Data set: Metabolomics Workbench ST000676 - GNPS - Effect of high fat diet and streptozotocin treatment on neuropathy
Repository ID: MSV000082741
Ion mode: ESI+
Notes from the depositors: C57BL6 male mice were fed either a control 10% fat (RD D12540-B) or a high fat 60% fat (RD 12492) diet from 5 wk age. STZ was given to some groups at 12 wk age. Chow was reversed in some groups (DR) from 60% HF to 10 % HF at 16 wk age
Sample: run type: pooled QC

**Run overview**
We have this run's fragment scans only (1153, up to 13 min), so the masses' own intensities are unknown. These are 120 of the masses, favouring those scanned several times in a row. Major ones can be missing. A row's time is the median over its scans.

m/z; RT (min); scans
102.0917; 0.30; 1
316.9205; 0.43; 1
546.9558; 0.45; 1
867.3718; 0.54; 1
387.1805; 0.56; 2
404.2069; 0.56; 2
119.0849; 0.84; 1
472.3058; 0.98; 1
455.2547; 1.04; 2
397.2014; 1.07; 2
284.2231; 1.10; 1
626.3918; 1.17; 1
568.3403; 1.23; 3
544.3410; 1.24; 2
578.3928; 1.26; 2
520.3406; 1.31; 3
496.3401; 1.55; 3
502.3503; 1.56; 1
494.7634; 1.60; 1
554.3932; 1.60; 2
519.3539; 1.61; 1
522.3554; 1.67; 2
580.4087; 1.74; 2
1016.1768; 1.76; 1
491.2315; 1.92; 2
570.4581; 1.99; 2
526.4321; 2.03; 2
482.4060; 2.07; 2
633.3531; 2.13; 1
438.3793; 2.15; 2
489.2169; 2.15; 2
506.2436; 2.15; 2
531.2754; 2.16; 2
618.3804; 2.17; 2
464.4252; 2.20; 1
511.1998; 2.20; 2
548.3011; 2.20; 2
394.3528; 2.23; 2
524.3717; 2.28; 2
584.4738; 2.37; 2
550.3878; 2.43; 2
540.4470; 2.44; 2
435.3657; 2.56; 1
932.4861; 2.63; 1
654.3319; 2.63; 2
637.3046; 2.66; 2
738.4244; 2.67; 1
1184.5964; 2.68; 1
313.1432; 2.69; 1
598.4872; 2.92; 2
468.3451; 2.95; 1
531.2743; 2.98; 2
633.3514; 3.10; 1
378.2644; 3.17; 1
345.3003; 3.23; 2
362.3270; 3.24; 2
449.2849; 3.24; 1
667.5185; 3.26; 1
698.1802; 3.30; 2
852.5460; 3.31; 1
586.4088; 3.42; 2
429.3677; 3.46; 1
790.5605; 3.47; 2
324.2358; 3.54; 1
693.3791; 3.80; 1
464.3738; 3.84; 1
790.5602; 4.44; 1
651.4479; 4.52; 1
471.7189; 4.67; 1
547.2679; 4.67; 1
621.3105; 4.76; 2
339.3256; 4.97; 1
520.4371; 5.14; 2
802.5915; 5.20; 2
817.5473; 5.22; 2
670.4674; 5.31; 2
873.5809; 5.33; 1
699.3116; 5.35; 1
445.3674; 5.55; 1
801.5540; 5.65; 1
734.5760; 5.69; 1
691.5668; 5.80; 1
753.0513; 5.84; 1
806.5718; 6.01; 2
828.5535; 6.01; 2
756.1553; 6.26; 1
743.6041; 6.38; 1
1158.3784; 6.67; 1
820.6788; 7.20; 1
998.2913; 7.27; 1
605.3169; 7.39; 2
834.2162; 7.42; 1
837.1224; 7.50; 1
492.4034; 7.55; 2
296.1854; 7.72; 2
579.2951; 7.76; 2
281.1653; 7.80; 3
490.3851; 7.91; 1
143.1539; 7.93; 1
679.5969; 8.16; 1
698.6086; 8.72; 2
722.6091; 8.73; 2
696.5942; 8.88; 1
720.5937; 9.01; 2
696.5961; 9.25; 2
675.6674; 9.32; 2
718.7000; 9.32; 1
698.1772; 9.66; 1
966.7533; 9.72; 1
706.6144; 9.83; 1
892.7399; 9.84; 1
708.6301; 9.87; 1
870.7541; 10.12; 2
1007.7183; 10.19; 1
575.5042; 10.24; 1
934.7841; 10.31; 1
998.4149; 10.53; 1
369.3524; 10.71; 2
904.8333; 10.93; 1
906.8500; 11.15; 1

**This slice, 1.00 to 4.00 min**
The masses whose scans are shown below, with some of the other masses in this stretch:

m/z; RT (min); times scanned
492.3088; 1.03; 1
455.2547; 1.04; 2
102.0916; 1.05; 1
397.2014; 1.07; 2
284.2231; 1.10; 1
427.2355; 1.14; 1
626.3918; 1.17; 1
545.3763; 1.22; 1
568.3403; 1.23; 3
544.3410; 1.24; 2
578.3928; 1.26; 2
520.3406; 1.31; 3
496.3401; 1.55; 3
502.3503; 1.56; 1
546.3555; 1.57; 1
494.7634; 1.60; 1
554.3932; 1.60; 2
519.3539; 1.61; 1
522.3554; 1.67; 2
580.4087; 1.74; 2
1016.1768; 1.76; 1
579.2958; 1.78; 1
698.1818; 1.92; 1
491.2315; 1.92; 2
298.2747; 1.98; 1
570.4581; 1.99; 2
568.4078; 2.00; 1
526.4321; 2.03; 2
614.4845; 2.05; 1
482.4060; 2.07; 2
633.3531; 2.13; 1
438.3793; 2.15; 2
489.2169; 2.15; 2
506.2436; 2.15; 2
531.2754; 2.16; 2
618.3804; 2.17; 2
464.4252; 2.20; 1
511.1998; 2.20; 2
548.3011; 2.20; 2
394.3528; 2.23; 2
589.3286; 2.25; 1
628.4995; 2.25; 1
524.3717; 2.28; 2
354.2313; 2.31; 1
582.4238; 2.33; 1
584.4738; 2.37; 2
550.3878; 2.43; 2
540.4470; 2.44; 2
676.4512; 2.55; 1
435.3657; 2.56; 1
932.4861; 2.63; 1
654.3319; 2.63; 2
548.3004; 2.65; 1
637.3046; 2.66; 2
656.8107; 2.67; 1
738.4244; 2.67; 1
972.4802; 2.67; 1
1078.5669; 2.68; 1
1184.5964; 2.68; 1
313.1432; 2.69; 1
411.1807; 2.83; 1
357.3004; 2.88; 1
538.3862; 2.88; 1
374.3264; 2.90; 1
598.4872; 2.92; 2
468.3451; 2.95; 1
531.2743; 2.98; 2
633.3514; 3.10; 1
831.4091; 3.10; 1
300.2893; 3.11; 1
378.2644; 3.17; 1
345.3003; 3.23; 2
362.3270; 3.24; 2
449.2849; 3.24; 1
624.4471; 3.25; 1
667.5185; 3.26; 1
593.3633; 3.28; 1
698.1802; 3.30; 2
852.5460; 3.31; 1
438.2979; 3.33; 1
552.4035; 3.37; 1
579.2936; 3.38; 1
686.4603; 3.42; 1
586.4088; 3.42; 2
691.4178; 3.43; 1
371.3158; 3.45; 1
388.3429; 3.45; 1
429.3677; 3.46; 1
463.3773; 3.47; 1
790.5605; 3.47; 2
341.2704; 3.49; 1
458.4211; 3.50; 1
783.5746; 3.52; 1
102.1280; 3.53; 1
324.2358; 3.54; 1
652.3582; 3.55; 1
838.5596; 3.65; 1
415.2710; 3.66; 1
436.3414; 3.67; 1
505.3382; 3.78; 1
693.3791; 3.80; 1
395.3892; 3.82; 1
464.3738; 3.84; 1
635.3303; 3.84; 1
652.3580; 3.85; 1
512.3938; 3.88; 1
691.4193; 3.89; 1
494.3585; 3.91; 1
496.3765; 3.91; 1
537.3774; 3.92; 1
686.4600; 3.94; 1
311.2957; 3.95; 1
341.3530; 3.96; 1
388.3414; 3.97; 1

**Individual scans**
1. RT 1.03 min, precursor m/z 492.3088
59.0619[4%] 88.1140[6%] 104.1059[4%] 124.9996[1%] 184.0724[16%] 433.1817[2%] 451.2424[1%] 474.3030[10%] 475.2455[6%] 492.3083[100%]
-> lysophosphatidylcholine; LPC 16:2; C24H46NO7P; [M+H]+.
Peaks:
  492.3083 C24H47NO7P+ (precursor)
  184.0724 C5H15NO4P+
  124.9996 C2H6O4P+

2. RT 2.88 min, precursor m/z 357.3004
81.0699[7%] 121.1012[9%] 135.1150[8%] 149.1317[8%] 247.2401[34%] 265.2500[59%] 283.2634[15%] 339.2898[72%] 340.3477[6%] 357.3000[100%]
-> Lipid MG 18:1 (C21H40O4, [M+H]+), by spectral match. Double-bond position and branching are not determined.
Peaks:
  357.3000 C21H41O4+ (precursor)
  339.2898 C21H39O3+ (H2O lost)
  283.2634 C18H35O2+ (C3H6O2 lost)
  149.1317 C11H17+
  121.1012 C9H13+
  81.0699 C6H9+

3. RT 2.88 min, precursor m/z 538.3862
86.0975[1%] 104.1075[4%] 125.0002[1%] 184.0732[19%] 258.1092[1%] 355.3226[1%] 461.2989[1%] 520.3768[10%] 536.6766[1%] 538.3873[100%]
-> [M+H]+ of LPC 19:0, C27H56NO7P (rule-based lipid annotation).
Peaks:
  538.3873 C27H57NO7P+ (precursor)
  520.3768 C27H55NO6P+ (H2O lost)
  184.0732 C5H15NO4P+
  104.1075 C5H14NO+

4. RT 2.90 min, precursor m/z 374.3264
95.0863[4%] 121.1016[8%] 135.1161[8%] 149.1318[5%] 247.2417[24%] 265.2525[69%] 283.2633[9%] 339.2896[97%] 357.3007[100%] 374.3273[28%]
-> Comes out with scan 2, and the two masses fit one molecule, C21H40O4, as [M+H]+ there and [M+NH4]+ here. [M+NH4]+ of MG 18:1, C21H40O4. (p = 0.91).
Peaks:
  374.3273 C21H44NO4+ (precursor)
  357.3007 C21H41O4+ (NH3 lost)
  339.2896 C21H39O3+ (H2O + NH3 lost)
  283.2633 C18H35O2+ (C3H9NO2 lost)
  265.2525 C18H33O+
  247.2417 C18H31+
  149.1318 C11H17+
  135.1161 C10H15+
  121.1016 C9H13+

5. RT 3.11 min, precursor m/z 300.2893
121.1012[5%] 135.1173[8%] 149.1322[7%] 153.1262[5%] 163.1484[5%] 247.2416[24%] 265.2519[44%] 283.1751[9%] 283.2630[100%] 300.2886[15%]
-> Ion formula C18H38NO2+; adduct and structure open. (p = 1.00).
Peaks:
  300.2886 C18H38NO2+ (precursor)
  283.2630 C18H35O2+ (NH3 lost)
  265.2519 C18H33O+ (H2O + NH3 lost)
  247.2416 C18H31+ (2 H2O + NH3 lost)
  163.1484 C12H19+
  149.1322 C11H17+
  135.1173 C10H15+
  121.1012 C9H13+

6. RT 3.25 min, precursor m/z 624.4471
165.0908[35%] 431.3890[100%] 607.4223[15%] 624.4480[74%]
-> Likely formula C35H58O8 ([M+NH4]+, ion C35H62NO8+). (p = 1.00). Likely class: Prenol lipids.
Structure candidates for C35H58O8 [M+NH4]+, most likely first:
  Cc1c(C)c2c(c(C)c1OC1OC(C(=O)O)C(O)C(O)C1O)CCC(C)(CCCC(C)CCCC(C)CCCC(C)C)O2 (in silico) 23%
  other 77%
Peaks:
  624.4480 C35H62NO8+ (precursor)
  607.4223 C35H59O8+ (NH3 lost)
  431.3890 C29H51O2+
  165.0908 C10H13O2+

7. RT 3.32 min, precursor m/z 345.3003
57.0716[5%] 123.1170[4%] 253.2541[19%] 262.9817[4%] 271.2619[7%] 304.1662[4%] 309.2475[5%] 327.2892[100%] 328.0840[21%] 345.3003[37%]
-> A weak lead: MG 17:0, C20H40O4, [M+H]+. A better scan would help confirm this. (p = 0.59).
Peaks:
  345.3003 C20H41O4+ (precursor)
  327.2892 C20H39O3+ (H2O lost)
  271.2619 C17H35O2+ (C3H6O2 lost)

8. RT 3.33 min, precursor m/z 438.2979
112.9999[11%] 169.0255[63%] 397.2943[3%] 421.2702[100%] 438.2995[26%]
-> Mass differences fit NH3 to 421.2702. Candidate ion formulas, none certain: C21H45NO6P+, score 0.68; C26H41NNaO3+, score 0.17. Assuming C21H45NO6P+: fragments: 421.2702 C21H42O6P+, 169.0255 C4H10O5P+, 112.9999 CH6O4P+.

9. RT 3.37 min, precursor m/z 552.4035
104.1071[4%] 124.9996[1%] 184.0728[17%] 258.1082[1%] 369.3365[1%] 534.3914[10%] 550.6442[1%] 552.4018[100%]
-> Fragments are those of a lysophosphatidylcholine. Mass fits LPC 20:0, C28H58NO7P, as [M+H]+.
Peaks:
  552.4018 C28H59NO7P+ (precursor)
  534.3914 C28H57NO6P+ (H2O lost)
  369.3365 C23H45O3+
  184.0728 C5H15NO4P+
  104.1071 C5H14NO+

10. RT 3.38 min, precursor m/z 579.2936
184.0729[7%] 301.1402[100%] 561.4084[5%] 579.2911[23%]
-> Ion formula C32H44NaO8+; adduct and structure open. (p = 0.94).
Peaks:
  579.2911 C32H44NaO8+ (precursor)
  301.1402 C16H22NaO4+

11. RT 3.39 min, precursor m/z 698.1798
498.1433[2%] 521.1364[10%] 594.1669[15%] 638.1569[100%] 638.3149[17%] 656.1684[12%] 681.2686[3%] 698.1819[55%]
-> Mass differences fit C2H2O to 656.1684, C2H4O2 to 638.1569.

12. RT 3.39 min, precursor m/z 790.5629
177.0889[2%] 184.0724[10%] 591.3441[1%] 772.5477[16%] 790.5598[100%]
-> Best ion formula, uncertain: C42H81NO10P+. A better scan would help confirm this. (p = 0.55).
Peaks:
  790.5598 C42H81NO10P+ (precursor)
  772.5477 C42H79NO9P+ (H2O lost)
  184.0724 C5H15NO4P+

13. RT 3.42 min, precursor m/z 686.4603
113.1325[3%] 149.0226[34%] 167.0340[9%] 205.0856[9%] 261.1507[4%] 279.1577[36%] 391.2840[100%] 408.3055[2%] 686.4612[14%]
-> Candidate ion formulas, none certain: C33H69NO11P+, score 0.15; C38H65NNaO8+, score 0.10.

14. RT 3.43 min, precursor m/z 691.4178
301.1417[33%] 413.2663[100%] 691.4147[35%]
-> Ion formula C40H60NaO8+; adduct and structure open. A better scan would help confirm this. (p = 0.93)

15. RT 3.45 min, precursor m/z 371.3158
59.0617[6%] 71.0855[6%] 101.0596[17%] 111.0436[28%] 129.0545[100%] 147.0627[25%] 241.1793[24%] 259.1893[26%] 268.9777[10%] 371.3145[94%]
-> C22H42O4, seen as [M+H]+. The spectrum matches Di(2-ethylhexyl) adipate, CCCCC(CC)COC(=O)CCCCC(=O)OCC(CC)CCCC (MSI level 2).
Peaks:
  371.3145 C22H43O4+ (precursor)
  259.1893 C14H27O4+ (piece *OC(=O)CCCCC(=O)OCC(CC)CCCC)
  241.1793 C14H25O3+ (piece *C(=O)CCCCC(=O)OCC(CC)CCCC)
  129.0545 C6H9O3+
  111.0436 C6H7O2+
  101.0596 C5H9O2+
  71.0855 C5H11+

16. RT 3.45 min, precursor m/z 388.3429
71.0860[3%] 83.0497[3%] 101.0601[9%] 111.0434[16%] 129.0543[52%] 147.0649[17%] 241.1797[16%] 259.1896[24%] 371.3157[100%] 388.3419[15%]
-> Elutes with scan 15, and the two masses fit one molecule, C22H42O4, as [M+H]+ there and [M+NH4]+ here. That would make the ion C22H46NO4+.
Peaks:
  388.3419 C22H46NO4+ (precursor)
  371.3157 C22H43O4+ (NH3 lost)
  259.1896 C14H27O4+
  147.0649 C6H11O4+
  129.0543 C6H9O3+
  111.0434 C6H7O2+
  101.0601 C5H9O2+

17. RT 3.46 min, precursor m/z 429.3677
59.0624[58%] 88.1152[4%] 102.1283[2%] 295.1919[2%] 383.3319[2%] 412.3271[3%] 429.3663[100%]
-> Best ion formula, uncertain: C24H49N2O4+. This ion alone may not settle the call.

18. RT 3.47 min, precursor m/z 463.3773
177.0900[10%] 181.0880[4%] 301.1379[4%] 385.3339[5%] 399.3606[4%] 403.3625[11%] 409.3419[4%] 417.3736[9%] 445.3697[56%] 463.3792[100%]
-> Best ion formula, uncertain: C29H51O4+. A better scan would help confirm this. (p = 0.73).
Structure candidates for C29H50O4 [M+H]+, most likely first:
  CC(=O)C12OC(C)(CCCC(C)CCCC(C)CCCC(C)C)CCC1(O)C(=O)C(C)=C2C 8%
  Alpha-Tocospiro A, CC(=O)C1(O)C(C)=C(C)C(=O)C12CCC(C)(CCCC(C)CCCC(C)CCCC(C)C)O2 5%
  CC1=C(C)C(=O)C2(CCC(C)(O)CCCC(C)CCCC(C)CCCC(C)C)OC2(C)C1=O 3%
  other 84%
Peaks:
  463.3792 C29H51O4+ (precursor)
  445.3697 C29H49O3+ (H2O lost)
  417.3736 C28H49O2+ (CH2O2 lost)
  399.3606 C28H47O+ (CH2O2 + H2O lost)
  177.0900 C11H13O2+

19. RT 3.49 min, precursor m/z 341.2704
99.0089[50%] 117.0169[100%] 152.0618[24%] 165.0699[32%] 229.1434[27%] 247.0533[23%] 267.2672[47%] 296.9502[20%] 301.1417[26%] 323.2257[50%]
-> Ion formula C20H37O4+; adduct and structure open. A better scan would help confirm this.

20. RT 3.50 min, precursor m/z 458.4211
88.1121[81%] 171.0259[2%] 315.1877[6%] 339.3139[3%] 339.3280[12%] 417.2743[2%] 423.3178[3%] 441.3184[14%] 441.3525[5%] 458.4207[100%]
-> Low-mass fragments fit 88.1121 C5H14N+. Candidate ion formulas, none certain: C27H56NO4+, score 0.14.

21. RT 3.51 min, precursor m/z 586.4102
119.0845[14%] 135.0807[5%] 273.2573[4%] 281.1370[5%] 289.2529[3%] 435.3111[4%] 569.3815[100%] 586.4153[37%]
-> Mass differences fit NH3 to 569.3815. Candidate ion formulas, none certain: C35H56NO6+, score 0.83. Top candidate: [M+NH4]+ of C35H52O6. Assuming C35H56NO6+: peaks explained: 569.3815 C35H53O6+, 435.3111 C26H43O5+, 281.1370 C15H21O5+, 273.2573 C20H33+, 135.0807 C9H11O+, 119.0845 C9H11+.

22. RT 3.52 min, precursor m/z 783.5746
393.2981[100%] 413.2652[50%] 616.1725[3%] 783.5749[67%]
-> Likely formula C46H80O8 ([M+Na]+, ion C46H80NaO8+). (p = 0.83).
Peaks:
  783.5749 C46H80NaO8+ (precursor)
  413.2652 C24H38NaO4+

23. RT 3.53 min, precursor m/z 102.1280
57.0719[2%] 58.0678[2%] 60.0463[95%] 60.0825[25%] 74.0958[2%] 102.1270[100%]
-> Best ion formula, uncertain: C6H16N+.

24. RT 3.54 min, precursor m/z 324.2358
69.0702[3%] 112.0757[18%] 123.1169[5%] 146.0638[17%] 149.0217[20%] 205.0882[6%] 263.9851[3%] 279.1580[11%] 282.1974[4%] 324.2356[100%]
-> Low-mass fragments fit 123.1169 C9H15+, 69.0702 C5H9+.

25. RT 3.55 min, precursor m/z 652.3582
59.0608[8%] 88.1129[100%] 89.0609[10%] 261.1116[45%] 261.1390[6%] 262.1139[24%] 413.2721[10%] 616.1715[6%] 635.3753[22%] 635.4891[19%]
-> Low-mass fragments fit 88.1129 C5H14N+, 59.0608 C2H7N2+.

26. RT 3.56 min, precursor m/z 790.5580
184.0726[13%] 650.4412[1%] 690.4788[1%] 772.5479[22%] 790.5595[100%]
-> Best ion formula, uncertain: C42H81NO10P+. (p = 0.90). Likely class: Glycerophospholipids.
Peaks:
  790.5595 C42H81NO10P+ (precursor)
  772.5479 C42H79NO9P+ (H2O lost)
  184.0726 C5H15NO4P+

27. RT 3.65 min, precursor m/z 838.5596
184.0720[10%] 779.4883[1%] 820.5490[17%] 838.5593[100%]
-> Probably PC 38:6;O2, C46H80NO10P, as [M+H]+. (p = 0.82).
Peaks:
  838.5593 C46H81NO10P+ (precursor)
  820.5490 C46H79NO9P+ (H2O lost)
  184.0720 C5H15NO4P+

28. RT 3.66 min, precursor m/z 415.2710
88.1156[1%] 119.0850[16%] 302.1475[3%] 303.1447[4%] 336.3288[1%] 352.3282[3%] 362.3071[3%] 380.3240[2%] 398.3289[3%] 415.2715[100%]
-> [M+H]+ of C22H38O7; a weak lead is Ascorbyl palmitate, CCCCCCCCCCCCCCCC(=O)OCC(O)C1OC(=O)C(=O)C1O or something close to it. (p = 0.59).
Structure candidates for C22H38O7 [M+H]+, most likely first:
  Ascorbyl palmitate, CCCCCCCCCCCCCCCC(=O)OCC(O)C1OC(=O)C(=O)C1O 47%
  other 53%
Peaks:
  415.2715 C22H39O7+ (precursor)
  303.1447 C14H23O7+
  119.0850 C9H11+

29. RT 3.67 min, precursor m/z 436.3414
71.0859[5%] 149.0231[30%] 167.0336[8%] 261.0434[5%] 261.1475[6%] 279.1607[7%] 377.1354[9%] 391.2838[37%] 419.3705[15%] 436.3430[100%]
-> Best ion formula, uncertain: C26H46NO4+. A better scan would help confirm this. (p = 0.80).
Structure candidates for C26H42O4 [M+NH4]+, most likely first:
  Diisononyl phthalate, CC(C)CCCCCCOC(=O)c1ccccc1C(=O)OCCCCCCC(C)C 28%
  Dinonyl phthalate, CCCCCCCCCOC(=O)c1ccccc1C(=O)OCCCCCCCCC 7%
  2-octadecoxycarbonylbenzoic acid, CCCCCCCCCCCCCCCCCCOC(=O)c1ccccc1C(=O)O 7%
  Octyl decyl phthalate, CCCCCCCCCCOC(=O)c1ccccc1C(=O)OCCCCCCCC 5%
  other 53%
Peaks:
  436.3430 C26H46NO4+ (precursor)
  391.2838 C24H39O4+ (C2H7N lost)
  167.0336 C8H7O4+
  149.0231 C8H5O3+
  71.0859 C5H11+

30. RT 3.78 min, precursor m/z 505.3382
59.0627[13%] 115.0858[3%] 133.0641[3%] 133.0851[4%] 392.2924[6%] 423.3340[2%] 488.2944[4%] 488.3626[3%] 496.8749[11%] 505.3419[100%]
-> Low-mass fragments fit 115.0858 C5H11N2O+.

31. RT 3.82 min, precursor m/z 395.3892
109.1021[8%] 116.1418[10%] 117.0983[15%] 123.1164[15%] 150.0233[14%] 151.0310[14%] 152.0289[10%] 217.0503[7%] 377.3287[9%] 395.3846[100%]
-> Low-mass fragments fit 123.1164 C9H15+.

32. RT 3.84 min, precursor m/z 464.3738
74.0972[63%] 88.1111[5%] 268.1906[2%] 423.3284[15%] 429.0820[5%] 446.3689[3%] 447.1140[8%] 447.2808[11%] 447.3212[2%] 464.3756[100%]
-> Best ion formula, uncertain: C28H50NO4+. A better scan would help confirm this. (p = 0.73).
Peaks:
  464.3756 C28H50NO4+ (precursor)
  88.1111 C5H14N+
  74.0972 C4H12N+

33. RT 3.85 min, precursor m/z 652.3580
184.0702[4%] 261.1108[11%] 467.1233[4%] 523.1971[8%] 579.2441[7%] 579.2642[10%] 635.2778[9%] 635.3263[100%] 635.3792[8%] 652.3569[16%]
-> Best ion formula, uncertain: C34H56NO7P2+. (p = 0.57).
Peaks:
  652.3569 C34H56NO7P2+ (precursor)
  635.3263 C34H53O7P2+ (NH3 lost)
  579.2642 C30H45O7P2+ (C4H11N lost)
  523.1971 C26H37O7P2+

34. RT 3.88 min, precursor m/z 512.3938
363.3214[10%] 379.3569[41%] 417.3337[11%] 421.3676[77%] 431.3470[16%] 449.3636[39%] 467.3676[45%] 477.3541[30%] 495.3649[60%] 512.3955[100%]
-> Likely formula C29H50O6 ([M+NH4]+, ion C29H54NO6+). (p = 0.86).
Peaks:
  512.3955 C29H54NO6+ (precursor)
  495.3649 C29H51O6+ (NH3 lost)
  477.3541 C29H49O5+ (H2O + NH3 lost)
  449.3636 C28H49O4+ (CH5NO2 lost)
  421.3676 C27H49O3+ (C2H5NO3 lost)
  417.3337 C27H45O3+
  379.3569 C25H47O2+

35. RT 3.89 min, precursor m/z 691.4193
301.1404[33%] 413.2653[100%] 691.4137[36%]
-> Ion formula C40H60NaO8+; adduct and structure open. (p = 0.95).
Peaks:
  691.4137 C40H60NaO8+ (precursor)
  413.2653 C24H38NaO4+
  301.1404 C16H22NaO4+

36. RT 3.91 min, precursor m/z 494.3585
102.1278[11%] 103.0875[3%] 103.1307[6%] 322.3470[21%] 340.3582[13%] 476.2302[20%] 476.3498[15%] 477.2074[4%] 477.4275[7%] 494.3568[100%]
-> Probably LPE O-20:1, C25H52NO6P, as [M+H]+. (p = 0.86).
Peaks:
  494.3568 C25H53NO6P+ (precursor)
  476.3498 C25H51NO5P+ (H2O lost)
  340.3582 C22H46NO+
  322.3470 C22H44N+
  102.1278 C6H16N+

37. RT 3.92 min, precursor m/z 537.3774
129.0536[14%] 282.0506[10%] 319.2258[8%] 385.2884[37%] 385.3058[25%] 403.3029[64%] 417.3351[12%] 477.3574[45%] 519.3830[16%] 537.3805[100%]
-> Mass differences fit C2H4O2 to 477.3574.

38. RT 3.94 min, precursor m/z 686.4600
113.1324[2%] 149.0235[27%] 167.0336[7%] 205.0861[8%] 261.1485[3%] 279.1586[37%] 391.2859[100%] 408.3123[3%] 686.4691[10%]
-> Best ion formula, uncertain: C40H64NO8+. This ion alone may not settle the call. (p = 0.83).
Peaks:
  686.4691 C40H64NO8+ (precursor)
  279.1586 C16H23O4+
  205.0861 C12H13O3+
  167.0336 C8H7O4+
  149.0235 C8H5O3+

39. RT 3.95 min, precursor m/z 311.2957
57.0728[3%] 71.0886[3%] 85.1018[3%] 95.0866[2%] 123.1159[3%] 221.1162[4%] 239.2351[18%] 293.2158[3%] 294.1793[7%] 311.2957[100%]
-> Ion formula C20H39O2+; adduct and structure open. A better scan would help confirm this.

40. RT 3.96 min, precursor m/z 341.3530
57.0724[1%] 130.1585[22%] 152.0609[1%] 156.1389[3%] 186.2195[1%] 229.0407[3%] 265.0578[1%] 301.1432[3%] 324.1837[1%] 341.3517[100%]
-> [M+H]+ of C21H44N2O; a weak lead is 1,1-dibutyl-3-dodecylurea, CCCCCCCCCCCCNC(=O)N(CCCC)CCCC or something close to it. A better scan would help confirm this. (p = 0.55).
Peaks:
  341.3517 C21H45N2O+ (precursor)
  156.1389 C9H18NO+
  130.1585 C8H20N+

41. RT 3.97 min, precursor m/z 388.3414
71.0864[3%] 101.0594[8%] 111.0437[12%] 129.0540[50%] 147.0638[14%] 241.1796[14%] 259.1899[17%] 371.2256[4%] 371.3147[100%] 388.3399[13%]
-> [M+NH4]+ of C22H42O4, probably Di(2-ethylhexyl) adipate, CCCCC(CC)COC(=O)CCCCC(=O)OCC(CC)CCCC. (p = 0.85). Likely class: Fatty Acyls.
Structure candidates for C22H42O4 [M+NH4]+, most likely first:
  Di(2-ethylhexyl) adipate, CCCCC(CC)COC(=O)CCCCC(=O)OCC(CC)CCCC 85%
  Dioctyl adipate, CCCCCCCCOC(=O)CCCCC(=O)OCCCCCCCC 7%
  other 8%
Peaks:
  388.3399 C22H46NO4+ (precursor)
  371.3147 C22H43O4+ (NH3 lost)
  259.1899 C14H27O4+ (piece *OC(=O)CCCCC(=O)OCC(CC)CCCC)
  129.0540 C6H9O3+
  111.0437 C6H7O2+
  101.0594 C5H9O2+

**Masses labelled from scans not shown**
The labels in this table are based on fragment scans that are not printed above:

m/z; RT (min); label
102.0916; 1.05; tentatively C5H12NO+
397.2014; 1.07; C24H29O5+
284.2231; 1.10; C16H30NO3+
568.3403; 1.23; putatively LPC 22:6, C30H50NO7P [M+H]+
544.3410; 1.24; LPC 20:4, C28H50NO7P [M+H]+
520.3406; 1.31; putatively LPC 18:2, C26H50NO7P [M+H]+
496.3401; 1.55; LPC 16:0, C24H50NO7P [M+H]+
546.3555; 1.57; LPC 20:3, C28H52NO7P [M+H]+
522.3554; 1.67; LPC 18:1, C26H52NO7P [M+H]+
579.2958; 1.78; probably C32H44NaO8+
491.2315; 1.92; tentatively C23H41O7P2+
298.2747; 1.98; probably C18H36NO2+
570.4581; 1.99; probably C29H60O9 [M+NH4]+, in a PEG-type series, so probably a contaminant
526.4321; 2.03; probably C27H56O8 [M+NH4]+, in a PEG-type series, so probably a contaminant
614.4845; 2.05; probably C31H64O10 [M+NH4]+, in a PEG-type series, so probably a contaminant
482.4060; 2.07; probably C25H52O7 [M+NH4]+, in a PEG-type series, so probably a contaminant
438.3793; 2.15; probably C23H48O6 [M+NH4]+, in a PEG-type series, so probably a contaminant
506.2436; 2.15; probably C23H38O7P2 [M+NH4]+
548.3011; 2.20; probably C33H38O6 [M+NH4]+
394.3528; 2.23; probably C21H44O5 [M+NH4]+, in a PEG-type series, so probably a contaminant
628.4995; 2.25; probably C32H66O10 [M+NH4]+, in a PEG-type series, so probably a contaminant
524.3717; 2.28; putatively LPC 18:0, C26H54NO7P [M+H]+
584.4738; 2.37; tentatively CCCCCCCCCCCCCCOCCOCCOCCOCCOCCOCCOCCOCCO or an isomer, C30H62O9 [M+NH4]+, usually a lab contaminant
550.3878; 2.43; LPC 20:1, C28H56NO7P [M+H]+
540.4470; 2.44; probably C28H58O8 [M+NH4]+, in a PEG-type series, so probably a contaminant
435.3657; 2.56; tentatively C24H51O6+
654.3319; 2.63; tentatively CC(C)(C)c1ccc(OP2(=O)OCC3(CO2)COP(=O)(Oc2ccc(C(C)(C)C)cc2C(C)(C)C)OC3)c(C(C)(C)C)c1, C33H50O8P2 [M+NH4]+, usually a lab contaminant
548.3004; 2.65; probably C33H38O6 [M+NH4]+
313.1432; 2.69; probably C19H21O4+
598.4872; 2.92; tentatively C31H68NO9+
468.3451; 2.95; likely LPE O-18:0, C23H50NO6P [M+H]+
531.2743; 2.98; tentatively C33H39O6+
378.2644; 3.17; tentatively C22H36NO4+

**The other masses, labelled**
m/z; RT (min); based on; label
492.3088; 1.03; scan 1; LPC 16:2, C24H46NO7P [M+H]+
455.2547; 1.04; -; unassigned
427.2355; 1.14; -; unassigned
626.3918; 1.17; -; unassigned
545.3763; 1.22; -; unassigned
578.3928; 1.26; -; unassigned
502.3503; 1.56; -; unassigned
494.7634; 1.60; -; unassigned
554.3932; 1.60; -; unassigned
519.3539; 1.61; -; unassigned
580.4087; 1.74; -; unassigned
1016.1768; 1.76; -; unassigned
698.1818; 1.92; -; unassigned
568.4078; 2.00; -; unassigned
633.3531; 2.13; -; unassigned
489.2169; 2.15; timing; probably [M+H]+ of the molecule that gives 506.2436 (C23H38O7P2)
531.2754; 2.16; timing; probably [M+H]+ of the molecule that gives 548.3011 (C33H38O6)
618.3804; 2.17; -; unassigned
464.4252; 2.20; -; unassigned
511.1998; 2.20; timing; probably [M+Na]+ of the molecule that gives 506.2436 (C23H38O7P2)
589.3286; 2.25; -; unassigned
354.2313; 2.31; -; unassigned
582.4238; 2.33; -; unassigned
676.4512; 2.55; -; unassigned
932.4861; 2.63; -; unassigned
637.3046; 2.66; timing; probably [M+H]+ of the molecule that gives 654.3319 (C33H50O8P2), usually a lab contaminant
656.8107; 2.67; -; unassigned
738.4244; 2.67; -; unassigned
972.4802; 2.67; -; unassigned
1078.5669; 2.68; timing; probably [2M+NH4]+ of the molecule that gives 548.3004 (C33H38O6)
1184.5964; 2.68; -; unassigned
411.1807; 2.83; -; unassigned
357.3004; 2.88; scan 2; putatively MG 18:1, C21H40O4 [M+H]+
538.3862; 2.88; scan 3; LPC 19:0, C27H56NO7P [M+H]+
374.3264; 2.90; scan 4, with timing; probably [M+NH4]+ of the molecule that gives 357.3004 (putatively MG 18:1)
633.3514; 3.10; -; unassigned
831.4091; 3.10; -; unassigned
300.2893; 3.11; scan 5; C18H38NO2+
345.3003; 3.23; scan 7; tentatively MG 17:0, C20H40O4 [M+H]+
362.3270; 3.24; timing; probably [M+NH4]+ of the molecule that gives 345.3003 (tentatively MG 17:0)
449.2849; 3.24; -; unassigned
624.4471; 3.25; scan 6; probably C35H58O8 [M+NH4]+
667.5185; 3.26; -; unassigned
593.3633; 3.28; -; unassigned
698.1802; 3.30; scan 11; unassigned
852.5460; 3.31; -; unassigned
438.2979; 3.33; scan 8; unassigned
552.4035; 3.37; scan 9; LPC 20:0, C28H58NO7P [M+H]+
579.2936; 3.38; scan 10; C32H44NaO8+
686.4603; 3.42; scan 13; unassigned
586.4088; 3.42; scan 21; unassigned
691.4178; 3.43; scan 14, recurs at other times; probably C40H60NaO8+ (perhaps background, or a peak's tail)
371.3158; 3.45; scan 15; putatively Di(2-ethylhexyl) adipate, C22H42O4 [M+H]+, usually a lab contaminant
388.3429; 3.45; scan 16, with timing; probably [M+NH4]+ of the molecule that gives 371.3158 (putatively Di(2-ethylhexyl) adipate), usually a lab contaminant
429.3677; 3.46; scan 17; tentatively C24H49N2O4+
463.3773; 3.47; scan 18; tentatively C29H51O4+
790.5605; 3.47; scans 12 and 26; tentatively C42H81NO10P+
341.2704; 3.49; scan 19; probably C20H37O4+
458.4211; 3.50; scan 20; unassigned
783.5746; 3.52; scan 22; probably C46H80O8 [M+Na]+
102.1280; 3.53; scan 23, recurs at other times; tentatively C6H16N+ (perhaps background, or a peak's tail)
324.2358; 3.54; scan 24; unassigned
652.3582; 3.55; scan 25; unassigned
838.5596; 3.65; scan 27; likely PC 38:6;O2, C46H80NO10P [M+H]+
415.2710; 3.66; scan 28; tentatively Ascorbyl palmitate or an isomer, C22H38O7 [M+H]+
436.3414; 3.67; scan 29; tentatively C26H46NO4+
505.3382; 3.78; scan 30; unassigned
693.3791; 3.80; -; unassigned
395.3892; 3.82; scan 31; unassigned
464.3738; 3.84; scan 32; tentatively C28H50NO4+
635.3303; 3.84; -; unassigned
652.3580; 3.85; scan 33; tentatively C34H56NO7P2+
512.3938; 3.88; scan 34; probably C29H50O6 [M+NH4]+
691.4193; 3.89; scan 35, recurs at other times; C40H60NaO8+ (perhaps background, or a peak's tail)
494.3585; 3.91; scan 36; likely LPE O-20:1, C25H52NO6P [M+H]+
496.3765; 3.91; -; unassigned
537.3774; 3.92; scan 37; unassigned
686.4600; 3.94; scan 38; tentatively C40H64NO8+
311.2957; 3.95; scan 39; probably C20H39O2+
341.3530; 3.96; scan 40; tentatively 1,1-dibutyl-3-dodecylurea or an isomer, C21H44N2O [M+H]+, usually a lab contaminant
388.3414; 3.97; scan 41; likely Di(2-ethylhexyl) adipate, C22H42O4 [M+NH4]+, usually a lab contaminant

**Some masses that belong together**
- At 2.15 min, 3 masses probably come from one molecule, C23H38O7P2: 506.2436 [M+NH4]+, 489.2169 [M+H]+ and 511.1998 [M+Na]+.
- At 2.20 min, 2 masses probably come from one molecule, C33H38O6: 548.3011 [M+NH4]+ and 531.2754 [M+H]+.
- At 2.63 min, 2 masses probably come from one molecule, tentatively CC(C)(C)c1ccc(OP2(=O)OCC3(CO2)COP(=O)(Oc2ccc(C(C)(C)C)cc2C(C)(C)C)OC3)c(C(C)(C)C)c1 (C33H50O8P2), usually a lab contaminant: 654.3319 [M+NH4]+ and 637.3046 [M+H]+.
- At 2.65 min, 2 masses probably come from one molecule, C33H38O6: 548.3004 [M+NH4]+ and 1078.5669 [2M+NH4]+.
- At 2.88 min, 2 masses probably come from one molecule, putatively MG 18:1 (C21H40O4): 357.3004 [M+H]+ and 374.3264 [M+NH4]+.
- At 3.23 min, 2 masses probably come from one molecule, tentatively MG 17:0 (C20H40O4): 345.3003 [M+H]+ and 362.3270 [M+NH4]+.
- At 3.45 min, 2 masses probably come from one molecule, putatively Di(2-ethylhexyl) adipate (C22H42O4), usually a lab contaminant: 371.3158 [M+H]+ and 388.3429 [M+NH4]+.